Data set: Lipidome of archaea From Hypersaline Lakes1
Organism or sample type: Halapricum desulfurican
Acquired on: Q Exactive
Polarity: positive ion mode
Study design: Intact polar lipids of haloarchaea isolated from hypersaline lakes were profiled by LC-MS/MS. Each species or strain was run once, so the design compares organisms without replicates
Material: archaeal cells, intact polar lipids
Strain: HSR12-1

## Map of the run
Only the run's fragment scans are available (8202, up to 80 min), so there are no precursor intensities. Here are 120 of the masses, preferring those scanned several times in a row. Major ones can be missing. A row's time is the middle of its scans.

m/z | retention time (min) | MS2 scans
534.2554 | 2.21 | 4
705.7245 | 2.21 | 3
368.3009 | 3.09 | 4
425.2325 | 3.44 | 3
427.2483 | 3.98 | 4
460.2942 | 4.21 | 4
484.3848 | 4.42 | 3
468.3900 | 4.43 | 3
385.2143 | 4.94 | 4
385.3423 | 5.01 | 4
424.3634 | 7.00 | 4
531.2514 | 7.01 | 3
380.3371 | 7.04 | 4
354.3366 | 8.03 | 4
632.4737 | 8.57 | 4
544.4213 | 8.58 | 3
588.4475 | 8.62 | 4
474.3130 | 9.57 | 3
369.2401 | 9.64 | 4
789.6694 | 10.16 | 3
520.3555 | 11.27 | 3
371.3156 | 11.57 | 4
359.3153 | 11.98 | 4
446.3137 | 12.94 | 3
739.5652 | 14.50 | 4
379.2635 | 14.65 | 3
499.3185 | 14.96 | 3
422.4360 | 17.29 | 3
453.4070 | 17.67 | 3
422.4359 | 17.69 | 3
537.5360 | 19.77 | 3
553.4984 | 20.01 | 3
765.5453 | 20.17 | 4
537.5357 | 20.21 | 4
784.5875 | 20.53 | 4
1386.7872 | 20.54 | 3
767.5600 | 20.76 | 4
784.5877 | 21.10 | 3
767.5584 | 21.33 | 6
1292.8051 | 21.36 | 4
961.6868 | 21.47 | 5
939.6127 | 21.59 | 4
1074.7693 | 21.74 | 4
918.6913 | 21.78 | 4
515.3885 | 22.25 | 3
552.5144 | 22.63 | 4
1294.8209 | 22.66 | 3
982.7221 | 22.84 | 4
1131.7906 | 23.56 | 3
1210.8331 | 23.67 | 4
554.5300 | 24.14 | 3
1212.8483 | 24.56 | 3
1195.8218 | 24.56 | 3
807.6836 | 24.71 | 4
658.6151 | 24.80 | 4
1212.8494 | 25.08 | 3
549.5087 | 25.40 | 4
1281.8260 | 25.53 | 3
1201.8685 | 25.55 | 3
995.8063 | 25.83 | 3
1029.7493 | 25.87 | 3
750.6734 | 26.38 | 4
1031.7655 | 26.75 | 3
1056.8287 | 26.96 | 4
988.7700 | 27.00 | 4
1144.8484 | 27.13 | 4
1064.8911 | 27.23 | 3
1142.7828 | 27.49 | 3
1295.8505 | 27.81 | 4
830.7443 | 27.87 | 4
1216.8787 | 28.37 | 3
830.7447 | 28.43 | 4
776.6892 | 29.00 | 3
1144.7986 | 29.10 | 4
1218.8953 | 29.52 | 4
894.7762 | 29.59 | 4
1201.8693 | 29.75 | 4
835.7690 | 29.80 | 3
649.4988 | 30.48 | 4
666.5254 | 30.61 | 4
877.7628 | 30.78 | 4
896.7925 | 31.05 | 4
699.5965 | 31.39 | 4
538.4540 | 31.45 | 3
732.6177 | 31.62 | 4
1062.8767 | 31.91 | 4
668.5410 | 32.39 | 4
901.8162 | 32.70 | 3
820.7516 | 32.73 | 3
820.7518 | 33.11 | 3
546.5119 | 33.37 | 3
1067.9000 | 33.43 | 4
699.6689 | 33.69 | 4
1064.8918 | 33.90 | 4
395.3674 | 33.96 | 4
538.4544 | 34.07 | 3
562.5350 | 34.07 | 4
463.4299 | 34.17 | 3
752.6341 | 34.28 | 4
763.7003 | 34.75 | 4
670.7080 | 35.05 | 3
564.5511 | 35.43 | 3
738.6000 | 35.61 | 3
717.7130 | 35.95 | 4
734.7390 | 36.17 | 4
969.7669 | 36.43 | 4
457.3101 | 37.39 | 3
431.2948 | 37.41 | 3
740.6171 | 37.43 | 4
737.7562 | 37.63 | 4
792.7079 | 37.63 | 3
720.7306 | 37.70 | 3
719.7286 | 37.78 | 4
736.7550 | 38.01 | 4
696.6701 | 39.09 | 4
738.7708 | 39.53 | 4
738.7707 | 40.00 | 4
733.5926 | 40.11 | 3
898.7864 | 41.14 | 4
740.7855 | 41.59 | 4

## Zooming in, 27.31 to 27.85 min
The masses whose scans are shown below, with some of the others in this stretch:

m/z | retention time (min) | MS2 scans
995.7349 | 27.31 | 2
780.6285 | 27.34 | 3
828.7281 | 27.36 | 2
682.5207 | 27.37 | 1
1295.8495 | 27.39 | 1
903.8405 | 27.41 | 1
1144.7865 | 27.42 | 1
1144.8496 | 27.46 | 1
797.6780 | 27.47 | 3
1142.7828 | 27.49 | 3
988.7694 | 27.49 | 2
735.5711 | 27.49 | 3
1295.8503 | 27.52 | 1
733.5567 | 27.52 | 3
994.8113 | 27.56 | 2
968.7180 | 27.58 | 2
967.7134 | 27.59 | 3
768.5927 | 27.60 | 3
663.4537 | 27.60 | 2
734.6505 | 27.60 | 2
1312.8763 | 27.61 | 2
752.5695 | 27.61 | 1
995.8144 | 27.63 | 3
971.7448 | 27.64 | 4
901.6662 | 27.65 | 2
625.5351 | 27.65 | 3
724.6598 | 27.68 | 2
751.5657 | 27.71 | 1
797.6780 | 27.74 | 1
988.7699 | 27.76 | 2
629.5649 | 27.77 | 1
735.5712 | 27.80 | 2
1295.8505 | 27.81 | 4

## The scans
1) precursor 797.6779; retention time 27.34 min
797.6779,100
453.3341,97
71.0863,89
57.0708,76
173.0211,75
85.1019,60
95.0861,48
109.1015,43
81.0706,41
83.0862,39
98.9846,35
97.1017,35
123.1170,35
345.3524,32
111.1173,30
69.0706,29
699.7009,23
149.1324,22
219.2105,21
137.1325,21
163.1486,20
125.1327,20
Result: By mass alone: 163.1486 C12H19+, 125.1327 C9H17+, 123.1170 C9H15+, 111.1173 C8H15+, 109.1015 C8H13+, 97.1017 C7H13+, 95.0861 C7H11+, 85.1019 C6H13+, 83.0862 C6H11+, 81.0706 C6H9+, 71.0863 C5H11+, 69.0706 C5H9+.

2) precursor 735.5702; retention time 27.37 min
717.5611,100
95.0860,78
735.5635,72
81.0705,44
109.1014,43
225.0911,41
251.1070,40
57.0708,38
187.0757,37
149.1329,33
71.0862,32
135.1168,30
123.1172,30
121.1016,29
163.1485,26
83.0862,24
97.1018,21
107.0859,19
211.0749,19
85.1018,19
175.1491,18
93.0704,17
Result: Losses from the precursor: H2O to 717.5611. By mass alone: 163.1485 C12H19+, 149.1329 C11H17+, 123.1172 C9H15+, 121.1016 C9H13+, 109.1014 C8H13+, 107.0859 C8H11+, 97.1018 C7H13+, 95.0860 C7H11+, 93.0704 C7H9+, 85.1018 C6H13+, 83.0862 C6H11+, 81.0705 C6H9+, 71.0862 C5H11+.

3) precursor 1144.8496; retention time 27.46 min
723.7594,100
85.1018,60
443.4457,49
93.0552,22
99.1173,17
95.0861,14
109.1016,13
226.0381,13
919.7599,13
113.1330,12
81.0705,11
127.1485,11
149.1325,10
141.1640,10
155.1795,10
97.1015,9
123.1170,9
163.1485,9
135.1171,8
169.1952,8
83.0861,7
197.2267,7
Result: By mass alone: 163.1485 C12H19+, 141.1640 C10H21+, 135.1171 C10H15+, 127.1485 C9H19+, 123.1170 C9H15+, 113.1330 C8H17+, 109.1016 C8H13+, 99.1173 C7H15+, 97.1015 C7H13+, 95.0861 C7H11+, 93.0552 C3H9O3+, 85.1018 C6H13+, 83.0861 C6H11+, 81.0705 C6H9+.

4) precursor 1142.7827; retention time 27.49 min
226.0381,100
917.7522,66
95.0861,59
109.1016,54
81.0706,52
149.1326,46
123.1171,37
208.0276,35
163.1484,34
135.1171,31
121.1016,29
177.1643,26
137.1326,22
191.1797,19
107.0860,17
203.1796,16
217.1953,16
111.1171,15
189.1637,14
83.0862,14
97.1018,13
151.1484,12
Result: By mass alone: 151.1484 C11H19+, 137.1326 C10H17+, 135.1171 C10H15+, 123.1171 C9H15+, 121.1016 C9H13+, 111.1171 C8H15+, 109.1016 C8H13+, 107.0860 C8H11+, 97.1018 C7H13+, 95.0861 C7H11+, 83.0862 C6H11+, 81.0706 C6H9+.

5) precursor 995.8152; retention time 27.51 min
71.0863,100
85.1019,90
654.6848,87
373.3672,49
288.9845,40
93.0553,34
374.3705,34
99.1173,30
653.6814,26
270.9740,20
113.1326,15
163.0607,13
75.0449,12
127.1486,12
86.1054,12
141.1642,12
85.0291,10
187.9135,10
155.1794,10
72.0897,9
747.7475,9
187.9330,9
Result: By mass alone: 163.0607 C6H11O5+, 141.1642 C10H21+, 127.1486 C9H19+, 113.1326 C8H17+, 99.1173 C7H15+, 93.0553 C3H9O3+, 85.1019 C6H13+, 85.0291 C4H5O2+, 75.0449 C3H7O2+, 71.0863 C5H11+.

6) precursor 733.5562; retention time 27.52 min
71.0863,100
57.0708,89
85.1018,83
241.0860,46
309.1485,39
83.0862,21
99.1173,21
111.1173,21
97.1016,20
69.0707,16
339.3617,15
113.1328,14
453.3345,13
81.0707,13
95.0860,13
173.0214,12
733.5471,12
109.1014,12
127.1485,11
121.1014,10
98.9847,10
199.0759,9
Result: By mass alone: 127.1485 C9H19+, 121.1014 C9H13+, 113.1328 C8H17+, 111.1173 C8H15+, 109.1014 C8H13+, 99.1173 C7H15+, 97.1016 C7H13+, 95.0860 C7H11+, 85.1018 C6H13+, 83.0862 C6H11+, 81.0707 C6H9+, 71.0863 C5H11+, 69.0707 C5H9+.

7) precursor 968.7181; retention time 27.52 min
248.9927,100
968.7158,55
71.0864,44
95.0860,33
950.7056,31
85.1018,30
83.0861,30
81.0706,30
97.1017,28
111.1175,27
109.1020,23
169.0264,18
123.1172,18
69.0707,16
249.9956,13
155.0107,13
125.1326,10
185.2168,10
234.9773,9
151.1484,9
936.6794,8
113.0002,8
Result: By mass alone: 151.1484 C11H19+, 125.1326 C9H17+, 123.1172 C9H15+, 111.1175 C8H15+, 109.1020 C8H13+, 97.1017 C7H13+, 95.0860 C7H11+, 85.1018 C6H13+, 83.0861 C6H11+, 81.0706 C6H9+, 69.0707 C5H9+.

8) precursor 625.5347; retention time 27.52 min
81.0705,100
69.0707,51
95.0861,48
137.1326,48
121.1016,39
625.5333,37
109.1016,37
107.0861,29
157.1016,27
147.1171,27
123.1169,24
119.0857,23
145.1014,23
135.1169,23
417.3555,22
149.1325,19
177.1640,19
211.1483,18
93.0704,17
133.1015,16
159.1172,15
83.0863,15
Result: Ion formula probably C45H69O+. (p = 0.58).
Fragment ions:
- m/z 69.0707 C5H9+
- m/z 81.0705 C6H9+
- m/z 83.0863 C6H11+
- m/z 93.0704 C7H9+
- m/z 95.0861 C7H11+
- m/z 107.0861 C8H11+
- m/z 109.1016 C8H13+
- m/z 119.0857 C9H11+
- m/z 121.1016 C9H13+
- m/z 123.1169 C9H15+
- m/z 133.1015 C10H13+
- m/z 135.1169 C10H15+
- m/z 137.1326 C10H17+
- m/z 145.1014 C11H13+
- m/z 147.1171 C11H15+
- m/z 149.1325 C11H17+
- m/z 157.1016 C12H13+
- m/z 159.1172 C12H15+
- m/z 177.1640 C13H21+
- m/z 211.1483 C16H19+
- m/z 625.5333 C45H69O+ (precursor)

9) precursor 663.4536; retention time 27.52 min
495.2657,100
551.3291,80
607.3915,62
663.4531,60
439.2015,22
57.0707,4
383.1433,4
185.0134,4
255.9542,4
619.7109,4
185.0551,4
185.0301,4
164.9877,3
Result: Ion formula probably C42H64O4P+. The call may need more than this one scan.

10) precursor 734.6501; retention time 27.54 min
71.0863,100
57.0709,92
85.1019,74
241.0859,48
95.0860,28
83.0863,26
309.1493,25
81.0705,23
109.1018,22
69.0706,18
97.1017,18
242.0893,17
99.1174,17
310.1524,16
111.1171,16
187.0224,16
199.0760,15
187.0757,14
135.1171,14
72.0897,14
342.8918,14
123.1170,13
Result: Ion C43H90O6P+, likely [M+H]+ of C43H89O6P; structure open. What was isolated is the M+1 isotope of that ion. (p = 0.80)

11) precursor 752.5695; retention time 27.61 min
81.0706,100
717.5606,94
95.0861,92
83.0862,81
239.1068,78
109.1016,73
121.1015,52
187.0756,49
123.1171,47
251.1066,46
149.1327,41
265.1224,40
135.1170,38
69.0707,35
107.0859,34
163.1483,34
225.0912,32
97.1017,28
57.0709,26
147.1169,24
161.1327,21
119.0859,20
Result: By mass alone: 135.1170 C10H15+, 123.1171 C9H15+, 121.1015 C9H13+, 119.0859 C9H11+, 109.1016 C8H13+, 107.0859 C8H11+, 97.1017 C7H13+, 95.0861 C7H11+, 83.0862 C6H11+, 81.0706 C6H9+.

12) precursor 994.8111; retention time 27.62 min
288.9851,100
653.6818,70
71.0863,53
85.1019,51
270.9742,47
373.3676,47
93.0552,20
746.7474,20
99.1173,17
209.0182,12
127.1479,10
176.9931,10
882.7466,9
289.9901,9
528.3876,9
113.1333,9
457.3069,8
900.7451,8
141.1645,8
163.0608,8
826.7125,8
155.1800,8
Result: Ion formula probably C55H112NO13+. (p = 0.52).
Structure candidates for C55H108O13 [M+NH4]+, most likely first:
- CC(C)CCCC(C)CCCC(C)CCCC(C)CCOCC(COC1OC(COC2OC(CO)C(O)C(O)C2O)C(O)C(O)C1O)OCCC(C)CCCC(C)CCCC(C)CCCC(C)C 18%
- CC(C)CCCC(C)CCCC(C)CCCC(C)CCOCC(COC1OC(CO)C(OC2OC(CO)C(O)C(O)C2O)C(O)C1O)OCCC(C)CCCC(C)CCCC(C)CCCC(C)C 5%
- CC(C)CCCC(C)CCCC(C)CCCC(C)CCOCC(COCCC(C)CCCC(C)CCCC(C)CCCC(C)C)OC1OC(CO)C(OC2OC(CO)C(O)C(O)C2O)C(O)C1O 4%
- CC(C)CCCC(C)CCCC(C)CCCC(C)CCOCC(COC1OC(C(O)COC2OC(C(O)CO)C(O)C2O)C(O)C1O)OCCC(C)CCCC(C)CCCC(C)CCCC(C)C 3%
- none of these 70%
Fragment ions:
- m/z 71.0863 C5H11+
- m/z 85.1019 C6H13+
- m/z 93.0552 C3H9O3+
- m/z 99.1173 C7H15+
- m/z 113.1333 C8H17+
- m/z 127.1479 C9H19+
- m/z 141.1645 C10H21+
- m/z 155.1800 C11H23+
- m/z 163.0608 C6H11O5+
- m/z 653.6818 C43H89O3+

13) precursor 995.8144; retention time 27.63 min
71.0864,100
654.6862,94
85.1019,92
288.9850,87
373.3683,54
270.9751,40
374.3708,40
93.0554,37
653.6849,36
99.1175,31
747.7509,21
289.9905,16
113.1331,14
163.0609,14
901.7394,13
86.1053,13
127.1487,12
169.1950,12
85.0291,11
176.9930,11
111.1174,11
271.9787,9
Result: By mass alone: 163.0609 C6H11O5+, 127.1487 C9H19+, 113.1331 C8H17+, 111.1174 C8H15+, 99.1175 C7H15+, 93.0554 C3H9O3+, 85.1019 C6H13+, 85.0291 C4H5O2+.

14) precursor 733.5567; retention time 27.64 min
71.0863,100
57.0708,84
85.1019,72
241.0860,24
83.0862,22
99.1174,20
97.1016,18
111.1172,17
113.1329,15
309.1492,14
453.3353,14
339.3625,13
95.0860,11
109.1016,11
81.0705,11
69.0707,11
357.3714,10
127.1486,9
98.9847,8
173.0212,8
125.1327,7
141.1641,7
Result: By mass alone: 141.1641 C10H21+, 127.1486 C9H19+, 125.1327 C9H17+, 113.1329 C8H17+, 111.1172 C8H15+, 109.1016 C8H13+, 99.1174 C7H15+, 97.1016 C7H13+, 95.0860 C7H11+, 85.1019 C6H13+, 83.0862 C6H11+, 81.0705 C6H9+, 71.0863 C5H11+.

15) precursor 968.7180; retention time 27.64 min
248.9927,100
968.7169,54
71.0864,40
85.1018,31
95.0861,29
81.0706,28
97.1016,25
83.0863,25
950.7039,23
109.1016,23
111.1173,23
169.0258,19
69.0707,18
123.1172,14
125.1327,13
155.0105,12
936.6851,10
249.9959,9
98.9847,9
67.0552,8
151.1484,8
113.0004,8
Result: By mass alone: 151.1484 C11H19+, 125.1327 C9H17+, 123.1172 C9H15+, 111.1173 C8H15+, 109.1016 C8H13+, 97.1016 C7H13+, 95.0861 C7H11+, 85.1018 C6H13+, 83.0863 C6H11+, 81.0706 C6H9+, 71.0864 C5H11+.

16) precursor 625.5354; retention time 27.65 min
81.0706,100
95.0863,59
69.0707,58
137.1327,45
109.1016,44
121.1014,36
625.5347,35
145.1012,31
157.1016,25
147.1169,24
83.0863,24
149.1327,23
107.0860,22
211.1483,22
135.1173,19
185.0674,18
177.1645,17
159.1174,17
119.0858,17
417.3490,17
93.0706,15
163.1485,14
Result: Ion formula probably C45H69O+. (p = 0.58).
Fragment ions:
- m/z 69.0707 C5H9+
- m/z 81.0706 C6H9+
- m/z 83.0863 C6H11+
- m/z 93.0706 C7H9+
- m/z 95.0863 C7H11+
- m/z 107.0860 C8H11+
- m/z 109.1016 C8H13+
- m/z 119.0858 C9H11+
- m/z 121.1014 C9H13+
- m/z 135.1173 C10H15+
- m/z 137.1327 C10H17+
- m/z 145.1012 C11H13+
- m/z 147.1169 C11H15+
- m/z 149.1327 C11H17+
- m/z 157.1016 C12H13+
- m/z 159.1174 C12H15+
- m/z 163.1485 C12H19+
- m/z 177.1645 C13H21+
- m/z 211.1483 C16H19+
- m/z 625.5347 C45H69O+ (precursor)

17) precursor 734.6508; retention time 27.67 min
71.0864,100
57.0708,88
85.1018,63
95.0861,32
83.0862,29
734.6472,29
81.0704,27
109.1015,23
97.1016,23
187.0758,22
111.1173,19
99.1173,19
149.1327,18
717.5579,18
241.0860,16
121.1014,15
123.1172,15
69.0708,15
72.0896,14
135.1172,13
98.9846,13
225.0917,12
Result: Ion C43H90O6P+, likely [M+H]+ of C43H89O6P; structure open. What was isolated is the M+1 isotope of that ion. (p = 0.85)

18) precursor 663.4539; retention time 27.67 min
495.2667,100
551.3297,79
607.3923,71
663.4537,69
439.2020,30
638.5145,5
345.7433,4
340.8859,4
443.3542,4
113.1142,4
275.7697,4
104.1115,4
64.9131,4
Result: Likely Tris(2,4-di-tert-butylphenyl)phosphate, CC(C)(C)c1ccc(OP(=O)(Oc2ccc(C(C)(C)C)cc2C(C)(C)C)Oc2ccc(C(C)(C)C)cc2C(C)(C)C)c(C(C)(C)C)c1 (C42H63O4P, [M+H]+). (p = 0.79). Class: Organic phosphoric acids and derivatives.
Structure candidates for C42H63O4P [M+H]+, most likely first:
- Tris(2,4-di-tert-butylphenyl)phosphate, CC(C)(C)c1ccc(OP(=O)(Oc2ccc(C(C)(C)C)cc2C(C)(C)C)Oc2ccc(C(C)(C)C)cc2C(C)(C)C)c(C(C)(C)C)c1 79%
- tris(3,5-ditert-butylphenyl) phosphate, CC(C)(C)c1cc(OP(=O)(Oc2cc(C(C)(C)C)cc(C(C)(C)C)c2)Oc2cc(C(C)(C)C)cc(C(C)(C)C)c2)cc(C(C)(C)C)c1 4%
- none of these 17%
Fragment ions:
- m/z 495.2667 C30H40O4P+
- m/z 551.3297 C34H48O4P+
- m/z 607.3923 C38H56O4P+
- m/z 663.4537 C42H64O4P+ (precursor)

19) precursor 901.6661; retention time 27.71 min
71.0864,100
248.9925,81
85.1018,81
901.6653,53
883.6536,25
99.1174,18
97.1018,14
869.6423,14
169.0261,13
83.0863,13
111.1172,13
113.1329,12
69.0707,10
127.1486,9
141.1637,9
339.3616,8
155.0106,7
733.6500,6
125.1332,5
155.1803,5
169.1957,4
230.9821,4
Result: [M+H]+ of C47H98O11P2; a weak lead is PGP-Me, COP(=O)(O)OCC(O)COP(=O)(O)OCC(COCCC(C)CCCC(C)CCCC(C)CCCC(C)C)OCCC(C)CCCC(C)CCCC(C)CCCC(C)C or something close to it. (p = 0.54).
Fragment ions:
- m/z 69.0707 C5H9+
- m/z 71.0864 C5H11+
- m/z 83.0863 C6H11+
- m/z 85.1018 C6H13+
- m/z 97.1018 C7H13+
- m/z 99.1174 C7H15+
- m/z 111.1172 C8H15+
- m/z 113.1329 C8H17+
- m/z 125.1332 C9H17+
- m/z 127.1486 C9H19+
- m/z 141.1637 C10H21+
- m/z 155.0106 C3H8O5P+
- m/z 155.1803 C11H23+
- m/z 169.0261 C4H10O5P+
- m/z 169.1957 C12H25+
- m/z 230.9821 C4H9O7P2+
- m/z 733.6500 C43H90O6P+
- m/z 869.6423 C46H95O10P2+
- m/z 901.6653 C47H99O11P2+ (precursor)

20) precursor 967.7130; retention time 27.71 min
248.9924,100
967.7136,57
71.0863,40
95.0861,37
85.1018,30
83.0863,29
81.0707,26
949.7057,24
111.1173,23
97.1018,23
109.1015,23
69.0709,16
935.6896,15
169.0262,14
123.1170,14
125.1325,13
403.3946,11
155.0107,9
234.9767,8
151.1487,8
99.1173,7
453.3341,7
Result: Losses from the precursor: H2O to 949.7057, CH4O to 935.6896. By mass alone: 151.1487 C11H19+, 123.1170 C9H15+, 111.1173 C8H15+, 109.1015 C8H13+, 99.1173 C7H15+, 97.1018 C7H13+, 95.0861 C7H11+, 85.1018 C6H13+, 83.0863 C6H11+, 81.0707 C6H9+, 71.0863 C5H11+.

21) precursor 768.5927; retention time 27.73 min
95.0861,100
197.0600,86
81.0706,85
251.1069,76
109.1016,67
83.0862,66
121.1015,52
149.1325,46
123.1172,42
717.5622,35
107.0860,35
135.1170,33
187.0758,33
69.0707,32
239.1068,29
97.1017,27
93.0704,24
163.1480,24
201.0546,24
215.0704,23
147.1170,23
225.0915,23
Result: Ion C51H78NO4+, likely [M+NH4]+ of C51H74O4; structure open. (p = 0.76).
Fragment ions:
- m/z 69.0707 C5H9+
- m/z 81.0706 C6H9+
- m/z 83.0862 C6H11+
- m/z 93.0704 C7H9+
- m/z 95.0861 C7H11+
- m/z 97.1017 C7H13+
- m/z 107.0860 C8H11+
- m/z 109.1016 C8H13+
- m/z 121.1015 C9H13+
- m/z 123.1172 C9H15+
- m/z 135.1170 C10H15+
- m/z 147.1170 C11H15+
- m/z 149.1325 C11H17+
- m/z 163.1480 C12H19+
- m/z 187.0758 C12H11O2+
- m/z 197.0600 C13H9O2+
- m/z 201.0546 C12H9O3+
- m/z 215.0704 C13H11O3+
- m/z 225.0915 C15H13O2+
- m/z 251.1069 C17H15O2+

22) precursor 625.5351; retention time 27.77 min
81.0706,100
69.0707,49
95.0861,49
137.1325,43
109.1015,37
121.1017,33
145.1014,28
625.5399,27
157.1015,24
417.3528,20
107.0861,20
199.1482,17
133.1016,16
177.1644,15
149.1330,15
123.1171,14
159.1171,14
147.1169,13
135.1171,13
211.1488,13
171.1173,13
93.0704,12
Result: Ion formula probably C45H69O+. (p = 0.58).
Fragment ions:
- m/z 69.0707 C5H9+
- m/z 81.0706 C6H9+
- m/z 93.0704 C7H9+
- m/z 95.0861 C7H11+
- m/z 107.0861 C8H11+
- m/z 109.1015 C8H13+
- m/z 121.1017 C9H13+
- m/z 123.1171 C9H15+
- m/z 133.1016 C10H13+
- m/z 135.1171 C10H15+
- m/z 137.1325 C10H17+
- m/z 145.1014 C11H13+
- m/z 147.1169 C11H15+
- m/z 149.1330 C11H17+
- m/z 157.1015 C12H13+
- m/z 159.1171 C12H15+
- m/z 171.1173 C13H15+
- m/z 177.1644 C13H21+
- m/z 199.1482 C15H19+
- m/z 211.1488 C16H19+
- m/z 417.3528 C31H45+
- m/z 625.5399 C45H69O+ (precursor)

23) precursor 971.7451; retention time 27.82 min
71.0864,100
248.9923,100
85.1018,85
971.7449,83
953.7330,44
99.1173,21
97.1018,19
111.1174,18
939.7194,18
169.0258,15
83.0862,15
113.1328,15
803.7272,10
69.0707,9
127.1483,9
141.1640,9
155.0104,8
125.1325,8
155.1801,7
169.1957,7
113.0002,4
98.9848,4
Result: By mass alone: 169.1957 C12H25+, 155.1801 C11H23+, 141.1640 C10H21+, 127.1483 C9H19+, 113.1328 C8H17+, 111.1174 C8H15+, 99.1173 C7H15+, 97.1018 C7H13+, 85.1018 C6H13+, 83.0862 C6H11+, 71.0864 C5H11+.

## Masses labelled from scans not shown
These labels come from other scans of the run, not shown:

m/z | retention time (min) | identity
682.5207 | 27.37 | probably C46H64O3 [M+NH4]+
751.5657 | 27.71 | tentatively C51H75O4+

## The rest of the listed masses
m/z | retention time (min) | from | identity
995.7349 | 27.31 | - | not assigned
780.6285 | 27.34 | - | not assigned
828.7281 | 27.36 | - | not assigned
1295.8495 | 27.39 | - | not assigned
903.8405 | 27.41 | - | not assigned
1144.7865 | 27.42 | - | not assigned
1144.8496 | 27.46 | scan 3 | not assigned
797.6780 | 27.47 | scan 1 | not assigned
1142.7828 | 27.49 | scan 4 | not assigned
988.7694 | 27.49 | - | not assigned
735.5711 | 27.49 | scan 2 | not assigned
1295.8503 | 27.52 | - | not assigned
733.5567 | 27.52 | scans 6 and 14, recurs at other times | not assigned (perhaps background, or a peak's tail)
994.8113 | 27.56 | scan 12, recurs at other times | tentatively C55H112NO13+ (perhaps background, or a peak's tail)
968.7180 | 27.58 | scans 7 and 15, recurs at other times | not assigned (perhaps background, or a peak's tail)
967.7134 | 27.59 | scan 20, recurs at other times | not assigned (perhaps background, or a peak's tail)
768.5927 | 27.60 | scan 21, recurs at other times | probably C51H74O4 [M+NH4]+ (perhaps background, or a peak's tail)
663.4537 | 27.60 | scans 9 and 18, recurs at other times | likely Tris(2,4-di-tert-butylphenyl)phosphate, C42H63O4P [M+H]+, usually a lab contaminant (perhaps background, or a peak's tail)
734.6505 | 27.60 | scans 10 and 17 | perhaps an isotope peak of C43H90O6P+
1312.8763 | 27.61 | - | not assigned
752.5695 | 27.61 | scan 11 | not assigned
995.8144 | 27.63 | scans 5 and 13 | not assigned
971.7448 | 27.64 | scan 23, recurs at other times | not assigned (perhaps background, or a peak's tail)
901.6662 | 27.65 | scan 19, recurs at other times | tentatively PGP-Me or an isomer, C47H98O11P2 [M+H]+ (perhaps background, or a peak's tail)
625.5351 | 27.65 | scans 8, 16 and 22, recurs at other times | tentatively C45H69O+ (perhaps background, or a peak's tail)
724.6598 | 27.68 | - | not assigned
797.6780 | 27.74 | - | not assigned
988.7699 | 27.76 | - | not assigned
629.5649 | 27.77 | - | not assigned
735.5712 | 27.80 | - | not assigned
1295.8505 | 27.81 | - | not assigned